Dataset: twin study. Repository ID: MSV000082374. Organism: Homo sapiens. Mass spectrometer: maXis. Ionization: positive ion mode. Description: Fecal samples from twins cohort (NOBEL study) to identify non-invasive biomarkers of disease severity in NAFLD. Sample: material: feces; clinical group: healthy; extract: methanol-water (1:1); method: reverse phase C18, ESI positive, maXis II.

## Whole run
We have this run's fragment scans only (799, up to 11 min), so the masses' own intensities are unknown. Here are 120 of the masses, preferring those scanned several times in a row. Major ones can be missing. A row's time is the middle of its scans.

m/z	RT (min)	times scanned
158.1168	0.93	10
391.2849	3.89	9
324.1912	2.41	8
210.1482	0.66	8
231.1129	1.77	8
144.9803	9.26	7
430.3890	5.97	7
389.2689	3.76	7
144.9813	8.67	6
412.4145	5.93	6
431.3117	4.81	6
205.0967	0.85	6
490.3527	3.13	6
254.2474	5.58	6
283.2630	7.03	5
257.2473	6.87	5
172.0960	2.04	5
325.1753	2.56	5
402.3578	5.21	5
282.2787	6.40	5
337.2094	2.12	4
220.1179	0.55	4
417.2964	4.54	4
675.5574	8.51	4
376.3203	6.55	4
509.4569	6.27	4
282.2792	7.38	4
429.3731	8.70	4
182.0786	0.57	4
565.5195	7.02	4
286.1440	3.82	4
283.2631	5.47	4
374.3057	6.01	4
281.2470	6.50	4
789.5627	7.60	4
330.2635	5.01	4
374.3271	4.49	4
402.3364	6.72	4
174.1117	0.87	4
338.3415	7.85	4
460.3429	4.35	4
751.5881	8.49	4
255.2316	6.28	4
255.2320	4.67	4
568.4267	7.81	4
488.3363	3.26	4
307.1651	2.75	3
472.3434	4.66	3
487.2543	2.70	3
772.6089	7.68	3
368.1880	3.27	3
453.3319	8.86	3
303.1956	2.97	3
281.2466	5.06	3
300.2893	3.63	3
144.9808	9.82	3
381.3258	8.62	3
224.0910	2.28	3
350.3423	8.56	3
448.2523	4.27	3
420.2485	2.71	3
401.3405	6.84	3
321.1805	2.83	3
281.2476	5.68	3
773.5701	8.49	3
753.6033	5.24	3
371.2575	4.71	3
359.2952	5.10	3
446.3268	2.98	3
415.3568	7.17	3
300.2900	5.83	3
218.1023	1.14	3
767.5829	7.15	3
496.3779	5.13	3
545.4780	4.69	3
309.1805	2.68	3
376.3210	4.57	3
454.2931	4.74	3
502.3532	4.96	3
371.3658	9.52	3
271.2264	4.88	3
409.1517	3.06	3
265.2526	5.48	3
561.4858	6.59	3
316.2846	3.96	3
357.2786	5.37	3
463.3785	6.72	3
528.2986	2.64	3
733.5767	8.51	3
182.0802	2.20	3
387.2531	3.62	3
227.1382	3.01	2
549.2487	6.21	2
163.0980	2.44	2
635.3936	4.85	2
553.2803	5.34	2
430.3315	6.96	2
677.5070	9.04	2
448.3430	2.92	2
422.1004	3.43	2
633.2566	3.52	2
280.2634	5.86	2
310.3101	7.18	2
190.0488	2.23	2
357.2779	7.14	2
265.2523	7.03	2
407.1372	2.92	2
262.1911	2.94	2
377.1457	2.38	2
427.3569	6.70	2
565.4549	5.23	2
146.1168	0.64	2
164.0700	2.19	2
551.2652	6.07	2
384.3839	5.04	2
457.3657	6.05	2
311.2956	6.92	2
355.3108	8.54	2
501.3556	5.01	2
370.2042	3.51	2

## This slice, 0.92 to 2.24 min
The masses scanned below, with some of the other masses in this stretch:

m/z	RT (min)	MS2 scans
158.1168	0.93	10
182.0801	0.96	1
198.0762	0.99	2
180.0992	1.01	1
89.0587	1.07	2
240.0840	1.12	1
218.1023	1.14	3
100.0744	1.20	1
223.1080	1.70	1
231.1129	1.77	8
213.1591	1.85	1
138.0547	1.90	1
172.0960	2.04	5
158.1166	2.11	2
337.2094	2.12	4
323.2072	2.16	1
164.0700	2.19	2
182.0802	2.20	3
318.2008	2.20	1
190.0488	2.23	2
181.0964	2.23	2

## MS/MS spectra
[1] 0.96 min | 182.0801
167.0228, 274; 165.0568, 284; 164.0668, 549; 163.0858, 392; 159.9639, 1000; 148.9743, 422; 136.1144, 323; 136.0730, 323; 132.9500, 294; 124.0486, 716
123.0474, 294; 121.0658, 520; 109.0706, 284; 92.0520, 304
Composition C9H12NO3+; not identified further. This scan alone may not settle the call.

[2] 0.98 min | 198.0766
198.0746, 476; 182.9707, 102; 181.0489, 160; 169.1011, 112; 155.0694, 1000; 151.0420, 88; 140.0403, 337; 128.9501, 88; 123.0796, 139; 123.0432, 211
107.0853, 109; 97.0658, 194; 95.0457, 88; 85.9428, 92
Tentative composition C9H12NO4+. Estimated probability 0.55.
Peak assignments: m/z 198.0746 C9H12NO4+ (precursor) | m/z 181.0489 C9H9O4+ (loss of NH3) | m/z 155.0694 C8H11O3+ (loss of HNCO) | m/z 123.0796 C8H11O+ (loss of CHNO3) | m/z 123.0432 C7H7O2+ (loss of C2H5NO2) | m/z 107.0853 C8H11+ (loss of CHNO4)

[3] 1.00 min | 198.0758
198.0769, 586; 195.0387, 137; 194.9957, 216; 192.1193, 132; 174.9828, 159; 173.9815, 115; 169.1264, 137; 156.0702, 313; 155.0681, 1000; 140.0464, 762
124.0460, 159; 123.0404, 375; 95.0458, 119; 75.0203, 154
Unassigned.

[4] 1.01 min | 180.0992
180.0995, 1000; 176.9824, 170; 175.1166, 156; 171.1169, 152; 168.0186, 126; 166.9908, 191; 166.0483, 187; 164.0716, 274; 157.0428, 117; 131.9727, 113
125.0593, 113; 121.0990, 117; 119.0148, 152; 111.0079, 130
Tentative composition C8H15NNaO2+. This scan alone may not settle the call. Some main peaks are unassigned, so the spectrum may be mixed.

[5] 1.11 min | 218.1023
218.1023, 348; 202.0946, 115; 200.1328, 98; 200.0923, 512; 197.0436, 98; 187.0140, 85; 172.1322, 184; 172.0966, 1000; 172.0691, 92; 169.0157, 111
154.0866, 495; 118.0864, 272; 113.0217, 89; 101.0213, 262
Composition C9H16NO5+; not identified further. This scan alone may not settle the call.

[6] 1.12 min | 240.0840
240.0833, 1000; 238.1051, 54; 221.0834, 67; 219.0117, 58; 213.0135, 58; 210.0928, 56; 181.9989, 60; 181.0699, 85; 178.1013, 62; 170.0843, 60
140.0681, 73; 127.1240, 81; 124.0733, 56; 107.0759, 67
Composition C9H15NNaO5+; not identified further. This ion alone may not settle the call.

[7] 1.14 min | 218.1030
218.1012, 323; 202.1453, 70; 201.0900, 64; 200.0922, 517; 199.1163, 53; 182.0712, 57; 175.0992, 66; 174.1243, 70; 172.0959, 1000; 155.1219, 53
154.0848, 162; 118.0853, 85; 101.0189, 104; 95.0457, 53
Likely formula C9H15NO5 ([M+H]+, ion C9H16NO5+). This scan alone may not settle the call. Estimated probability 0.70.
Peak assignments: m/z 218.1012 C9H16NO5+ (precursor) | m/z 172.0959 C8H14NO3+ (loss of CH2O2) | m/z 154.0848 C8H12NO2+ (loss of CH2O2 + H2O) | m/z 118.0853 C5H12NO2+

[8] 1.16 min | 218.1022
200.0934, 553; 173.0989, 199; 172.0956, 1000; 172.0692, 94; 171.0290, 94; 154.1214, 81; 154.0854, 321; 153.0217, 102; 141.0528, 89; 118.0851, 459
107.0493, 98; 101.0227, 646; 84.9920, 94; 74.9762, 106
[M+H]+ of C9H15NO5; best candidate, uncertain: 2-(3-carboxypropanoylamino)-3-methylbutanoic acid, CC(C)C(NC(=O)CCC(=O)O)C(=O)O. Estimated probability 0.57. Likely class: Carboxylic acids and derivatives.
Peak assignments: m/z 172.0956 C8H14NO3+ (loss of CH2O2) | m/z 154.0854 C8H12NO2+ (loss of CH2O2 + H2O) | m/z 118.0851 C5H12NO2+ | m/z 107.0493 C7H7O+ | m/z 101.0227 C4H5O3+ | m/z 84.9920 C3HO3+
Chance of each structure for C9H15NO5 [M+H]+: 2-(3-carboxypropanoylamino)-3-methylbutanoic acid, CC(C)C(NC(=O)CCC(=O)O)C(=O)O, p=0.57 | other, p=0.43

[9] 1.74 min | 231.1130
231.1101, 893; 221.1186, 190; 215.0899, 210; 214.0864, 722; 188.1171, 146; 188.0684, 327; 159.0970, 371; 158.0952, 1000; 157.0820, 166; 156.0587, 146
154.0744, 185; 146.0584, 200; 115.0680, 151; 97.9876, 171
Mass differences fit NH3 to 214.0864. Small ions: 158.0952 C11H12N+.

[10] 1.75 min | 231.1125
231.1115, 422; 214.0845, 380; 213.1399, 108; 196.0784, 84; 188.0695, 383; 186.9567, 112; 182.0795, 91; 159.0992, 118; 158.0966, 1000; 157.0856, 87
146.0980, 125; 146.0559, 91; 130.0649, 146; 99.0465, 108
Likely formula C13H14N2O2 ([M+H]+, ion C13H15N2O2+).

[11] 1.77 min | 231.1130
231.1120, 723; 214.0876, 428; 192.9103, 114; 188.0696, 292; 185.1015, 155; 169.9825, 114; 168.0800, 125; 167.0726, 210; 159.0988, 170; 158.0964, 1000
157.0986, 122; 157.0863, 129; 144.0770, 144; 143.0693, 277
Composition C13H15N2O2+; not identified further. This scan alone may not settle the call.

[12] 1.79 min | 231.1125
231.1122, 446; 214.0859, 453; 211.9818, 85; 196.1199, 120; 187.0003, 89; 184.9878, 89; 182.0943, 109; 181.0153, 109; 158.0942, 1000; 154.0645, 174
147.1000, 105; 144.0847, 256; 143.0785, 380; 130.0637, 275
Composition C13H15N2O2+; not identified further. Some main peaks are unassigned, so the spectrum may be mixed.

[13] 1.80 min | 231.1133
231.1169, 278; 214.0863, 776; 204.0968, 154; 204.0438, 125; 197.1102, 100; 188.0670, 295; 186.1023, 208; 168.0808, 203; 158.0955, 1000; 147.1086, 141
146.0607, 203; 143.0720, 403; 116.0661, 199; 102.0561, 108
Composition C13H15N2O2+; not identified further. This scan alone may not settle the call.

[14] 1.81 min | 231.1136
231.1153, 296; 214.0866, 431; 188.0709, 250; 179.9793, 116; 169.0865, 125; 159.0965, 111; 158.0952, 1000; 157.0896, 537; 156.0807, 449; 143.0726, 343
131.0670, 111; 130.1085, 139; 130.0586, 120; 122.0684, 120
Tentative composition C13H15N2O2+. This scan alone may not settle the call.

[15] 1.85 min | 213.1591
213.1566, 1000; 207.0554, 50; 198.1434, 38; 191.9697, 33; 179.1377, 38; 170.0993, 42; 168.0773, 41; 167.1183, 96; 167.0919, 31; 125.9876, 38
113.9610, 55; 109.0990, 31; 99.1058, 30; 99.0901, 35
No annotation.

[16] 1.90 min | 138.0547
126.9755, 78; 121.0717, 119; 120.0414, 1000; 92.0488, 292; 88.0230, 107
Composition C7H8NO2+; not identified further.

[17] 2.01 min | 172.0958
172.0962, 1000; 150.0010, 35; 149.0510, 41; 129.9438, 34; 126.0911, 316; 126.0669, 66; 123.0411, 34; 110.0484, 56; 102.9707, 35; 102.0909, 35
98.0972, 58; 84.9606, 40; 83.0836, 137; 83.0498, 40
Composition C8H14NO3+; not identified further. This scan alone may not settle the call.

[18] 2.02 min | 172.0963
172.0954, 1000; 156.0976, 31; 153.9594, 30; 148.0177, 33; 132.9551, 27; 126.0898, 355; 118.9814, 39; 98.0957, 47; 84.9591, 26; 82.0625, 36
Likely formula C8H13NO3 ([M+H]+, ion C8H14NO3+). This scan alone may not settle the call. Estimated probability 0.88.
Peak assignments: m/z 172.0954 C8H14NO3+ (precursor) | m/z 126.0898 C7H12NO+ (loss of CH2O2) | m/z 98.0957 C6H12N+ (loss of C2H2O3)

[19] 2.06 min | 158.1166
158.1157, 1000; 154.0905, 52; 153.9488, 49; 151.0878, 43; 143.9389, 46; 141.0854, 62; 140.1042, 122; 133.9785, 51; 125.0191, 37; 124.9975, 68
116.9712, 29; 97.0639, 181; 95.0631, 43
Composition C8H16NO2+; not identified further. This scan alone may not settle the call.

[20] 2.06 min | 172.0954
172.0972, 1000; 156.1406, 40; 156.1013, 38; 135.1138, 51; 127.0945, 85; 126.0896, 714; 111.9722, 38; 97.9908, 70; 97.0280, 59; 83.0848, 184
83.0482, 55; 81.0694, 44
Mass differences fit CH2O2 to 126.0896. Small ions: 156.1013 C8H14NO2+, 97.0280 C5H5O2+, 83.0848 C6H11+, 81.0694 C6H9+.

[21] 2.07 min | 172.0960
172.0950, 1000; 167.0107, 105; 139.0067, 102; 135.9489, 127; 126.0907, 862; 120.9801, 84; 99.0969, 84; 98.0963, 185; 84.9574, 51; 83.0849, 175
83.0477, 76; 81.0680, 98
Likely formula C8H13NO3 ([M+H]+, ion C8H14NO3+). Estimated probability 0.90. Likely class: Carboxylic acids and derivatives. This scan alone may not settle the call.
Peak assignments: m/z 172.0950 C8H14NO3+ (precursor) | m/z 126.0907 C7H12NO+ (loss of CH2O2) | m/z 98.0963 C6H12N+ (loss of C2H2O3) | m/z 83.0849 C6H11+ (loss of C2H3NO3)

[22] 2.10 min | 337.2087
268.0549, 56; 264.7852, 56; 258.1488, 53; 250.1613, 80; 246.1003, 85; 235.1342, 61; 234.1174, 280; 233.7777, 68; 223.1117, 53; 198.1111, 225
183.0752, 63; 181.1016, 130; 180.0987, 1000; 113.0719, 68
Tentative composition C16H30N2NaO4+. Estimated probability 0.77.
Peak assignments: m/z 198.1111 C10H16NO3+ | m/z 183.0752 C8H11N2O3+ | m/z 180.0987 C8H15NNaO2+

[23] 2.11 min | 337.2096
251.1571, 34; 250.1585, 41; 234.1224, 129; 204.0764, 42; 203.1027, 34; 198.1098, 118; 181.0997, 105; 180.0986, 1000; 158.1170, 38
Tentative composition C16H30N2NaO4+. Estimated probability 0.60.
Peak assignments: m/z 198.1098 C8H17NNaO3+ | m/z 180.0986 C8H15NNaO2+

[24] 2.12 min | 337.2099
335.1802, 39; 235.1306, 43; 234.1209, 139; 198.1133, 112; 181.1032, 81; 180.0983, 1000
Tentative composition C16H30N2NaO4+. Estimated probability 0.60.
Peak assignments: m/z 235.1306 C14H19O3+ | m/z 180.0983 C8H15NNaO2+

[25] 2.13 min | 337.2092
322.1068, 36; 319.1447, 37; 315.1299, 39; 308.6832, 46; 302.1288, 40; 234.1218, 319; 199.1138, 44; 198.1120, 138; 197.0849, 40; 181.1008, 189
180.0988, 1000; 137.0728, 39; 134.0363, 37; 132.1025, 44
Tentative composition C16H30N2NaO4+. Estimated probability 0.61.
Peak assignments: m/z 198.1120 C10H16NO3+ | m/z 180.0988 C8H15NNaO2+

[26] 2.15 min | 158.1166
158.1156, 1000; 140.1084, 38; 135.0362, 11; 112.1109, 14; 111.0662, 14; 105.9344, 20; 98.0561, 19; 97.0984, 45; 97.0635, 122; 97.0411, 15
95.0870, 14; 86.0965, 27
Tentative composition C8H16NO2+. This scan alone may not settle the call.

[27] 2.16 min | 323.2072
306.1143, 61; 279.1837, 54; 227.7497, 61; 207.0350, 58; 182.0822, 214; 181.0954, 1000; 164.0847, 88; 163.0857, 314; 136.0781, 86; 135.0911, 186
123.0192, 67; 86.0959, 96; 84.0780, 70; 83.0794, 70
Tentative composition C16H27N4O3+. Estimated probability 0.55.
Peak assignments: m/z 181.0954 C9H13N2O2+ | m/z 163.0857 C9H11N2O+ | m/z 135.0911 C8H11N2+ | m/z 123.0192 C5H3N2O2+ | m/z 86.0959 C5H12N+

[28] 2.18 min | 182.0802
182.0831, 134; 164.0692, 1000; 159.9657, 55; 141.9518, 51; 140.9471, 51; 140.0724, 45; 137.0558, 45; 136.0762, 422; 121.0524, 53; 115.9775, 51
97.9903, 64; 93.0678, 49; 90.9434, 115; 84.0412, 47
Likely formula C9H11NO3 ([M+H]+, ion C9H12NO3+). This scan alone may not settle the call. Estimated probability 0.84.
Peak assignments: m/z 164.0692 C9H10NO2+ (loss of H2O)

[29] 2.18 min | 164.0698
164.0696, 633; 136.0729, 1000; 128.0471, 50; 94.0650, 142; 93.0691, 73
Comes out with scan 28, and together they fit one molecule, C9H11NO3, as [M+H]+ there and [M+H-H2O]+ here. So this ion is probably C9H10NO2+.

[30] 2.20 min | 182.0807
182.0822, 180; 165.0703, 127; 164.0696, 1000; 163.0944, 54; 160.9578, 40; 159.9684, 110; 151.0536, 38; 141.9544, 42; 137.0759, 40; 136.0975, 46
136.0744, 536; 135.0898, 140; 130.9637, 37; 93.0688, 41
Likely formula C9H11NO3 ([M+H]+, ion C9H12NO3+). Estimated probability 0.87.
Peak assignments: m/z 182.0822 C9H12NO3+ (precursor) | m/z 164.0696 C9H10NO2+ (loss of H2O) | m/z 136.0744 C8H10NO+ (loss of CH2O2) | m/z 93.0688 C7H9+ (loss of C2H3NO3)

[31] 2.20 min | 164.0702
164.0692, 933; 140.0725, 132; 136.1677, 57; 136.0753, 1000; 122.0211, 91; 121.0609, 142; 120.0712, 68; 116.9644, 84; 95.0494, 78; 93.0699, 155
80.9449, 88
Comes out with scan 28, and together they fit one molecule, C9H11NO3, as [M+H]+ there and [M+H-H2O]+ here. So this ion is probably C9H10NO2+.
Peak assignments: m/z 164.0692 C9H10NO2+ (precursor) | m/z 136.0753 C8H10NO+ (loss of CO) | m/z 95.0494 C6H7O+ (loss of C3H3NO) | m/z 93.0699 C7H9+ (loss of C2HNO2)

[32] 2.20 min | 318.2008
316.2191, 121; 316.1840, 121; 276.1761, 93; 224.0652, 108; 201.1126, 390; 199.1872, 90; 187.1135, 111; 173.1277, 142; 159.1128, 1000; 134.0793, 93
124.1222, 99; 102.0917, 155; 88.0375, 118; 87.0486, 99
Likely formula C14H27N3O5 ([M+H]+, ion C14H28N3O5+). This scan alone may not settle the call. Estimated probability 0.83.
Peak assignments: m/z 173.1277 C8H17N2O2+ | m/z 159.1128 C7H15N2O2+ | m/z 102.0917 C5H12NO+
Chance of each structure for C14H27N3O5 [M+H]+: Ser-Ile-Val, CCC(C)C(NC(=O)C(N)CO)C(=O)NC(C(=O)O)C(C)C, p=0.21 | Ser-Leu-Val, CC(C)CC(NC(=O)C(N)CO)C(=O)NC(C(=O)O)C(C)C, p=0.15 | Leu-Ser-Val, CC(C)CC(N)C(=O)NC(CO)C(=O)NC(C(=O)O)C(C)C, p=0.03 | other, p=0.61

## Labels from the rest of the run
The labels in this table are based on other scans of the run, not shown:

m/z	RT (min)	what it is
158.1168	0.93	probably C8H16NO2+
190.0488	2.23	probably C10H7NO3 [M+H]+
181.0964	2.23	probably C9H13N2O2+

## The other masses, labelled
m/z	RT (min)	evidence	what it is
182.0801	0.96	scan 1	probably C9H12NO3+
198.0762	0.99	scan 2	tentatively C9H12NO4+
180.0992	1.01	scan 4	tentatively C8H15NNaO2+ (the spectrum may be mixed)
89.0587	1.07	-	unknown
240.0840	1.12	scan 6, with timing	probably [M+Na]+ of the molecule that gives 218.1023 (C9H15NO5)
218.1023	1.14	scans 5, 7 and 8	tentatively 2-(3-carboxypropanoylamino)-3-methylbutanoic acid, C9H15NO5 [M+H]+
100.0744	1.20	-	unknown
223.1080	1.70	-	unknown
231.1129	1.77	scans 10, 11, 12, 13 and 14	probably C13H14N2O2 [M+H]+
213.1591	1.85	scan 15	unknown
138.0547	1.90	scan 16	probably C7H8NO2+
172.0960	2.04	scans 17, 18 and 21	probably C8H13NO3 [M+H]+
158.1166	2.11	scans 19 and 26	probably C8H16NO2+
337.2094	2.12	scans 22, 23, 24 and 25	tentatively C16H30N2NaO4+
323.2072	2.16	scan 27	tentatively C16H27N4O3+
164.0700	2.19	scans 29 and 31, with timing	probably [M+H-H2O]+ of the molecule that gives 182.0802 (C9H11NO3)
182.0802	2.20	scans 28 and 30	probably C9H11NO3 [M+H]+
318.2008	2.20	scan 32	probably C14H27N3O5 [M+H]+

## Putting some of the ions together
- At 1.14 min, 2 masses probably come from one molecule, tentatively 2-(3-carboxypropanoylamino)-3-methylbutanoic acid (C9H15NO5): 218.1023 [M+H]+ and 240.0840 [M+Na]+.
- At 2.20 min, 2 masses probably come from one molecule, C9H11NO3: 182.0802 [M+H]+ and 164.0700 [M+H-H2O]+.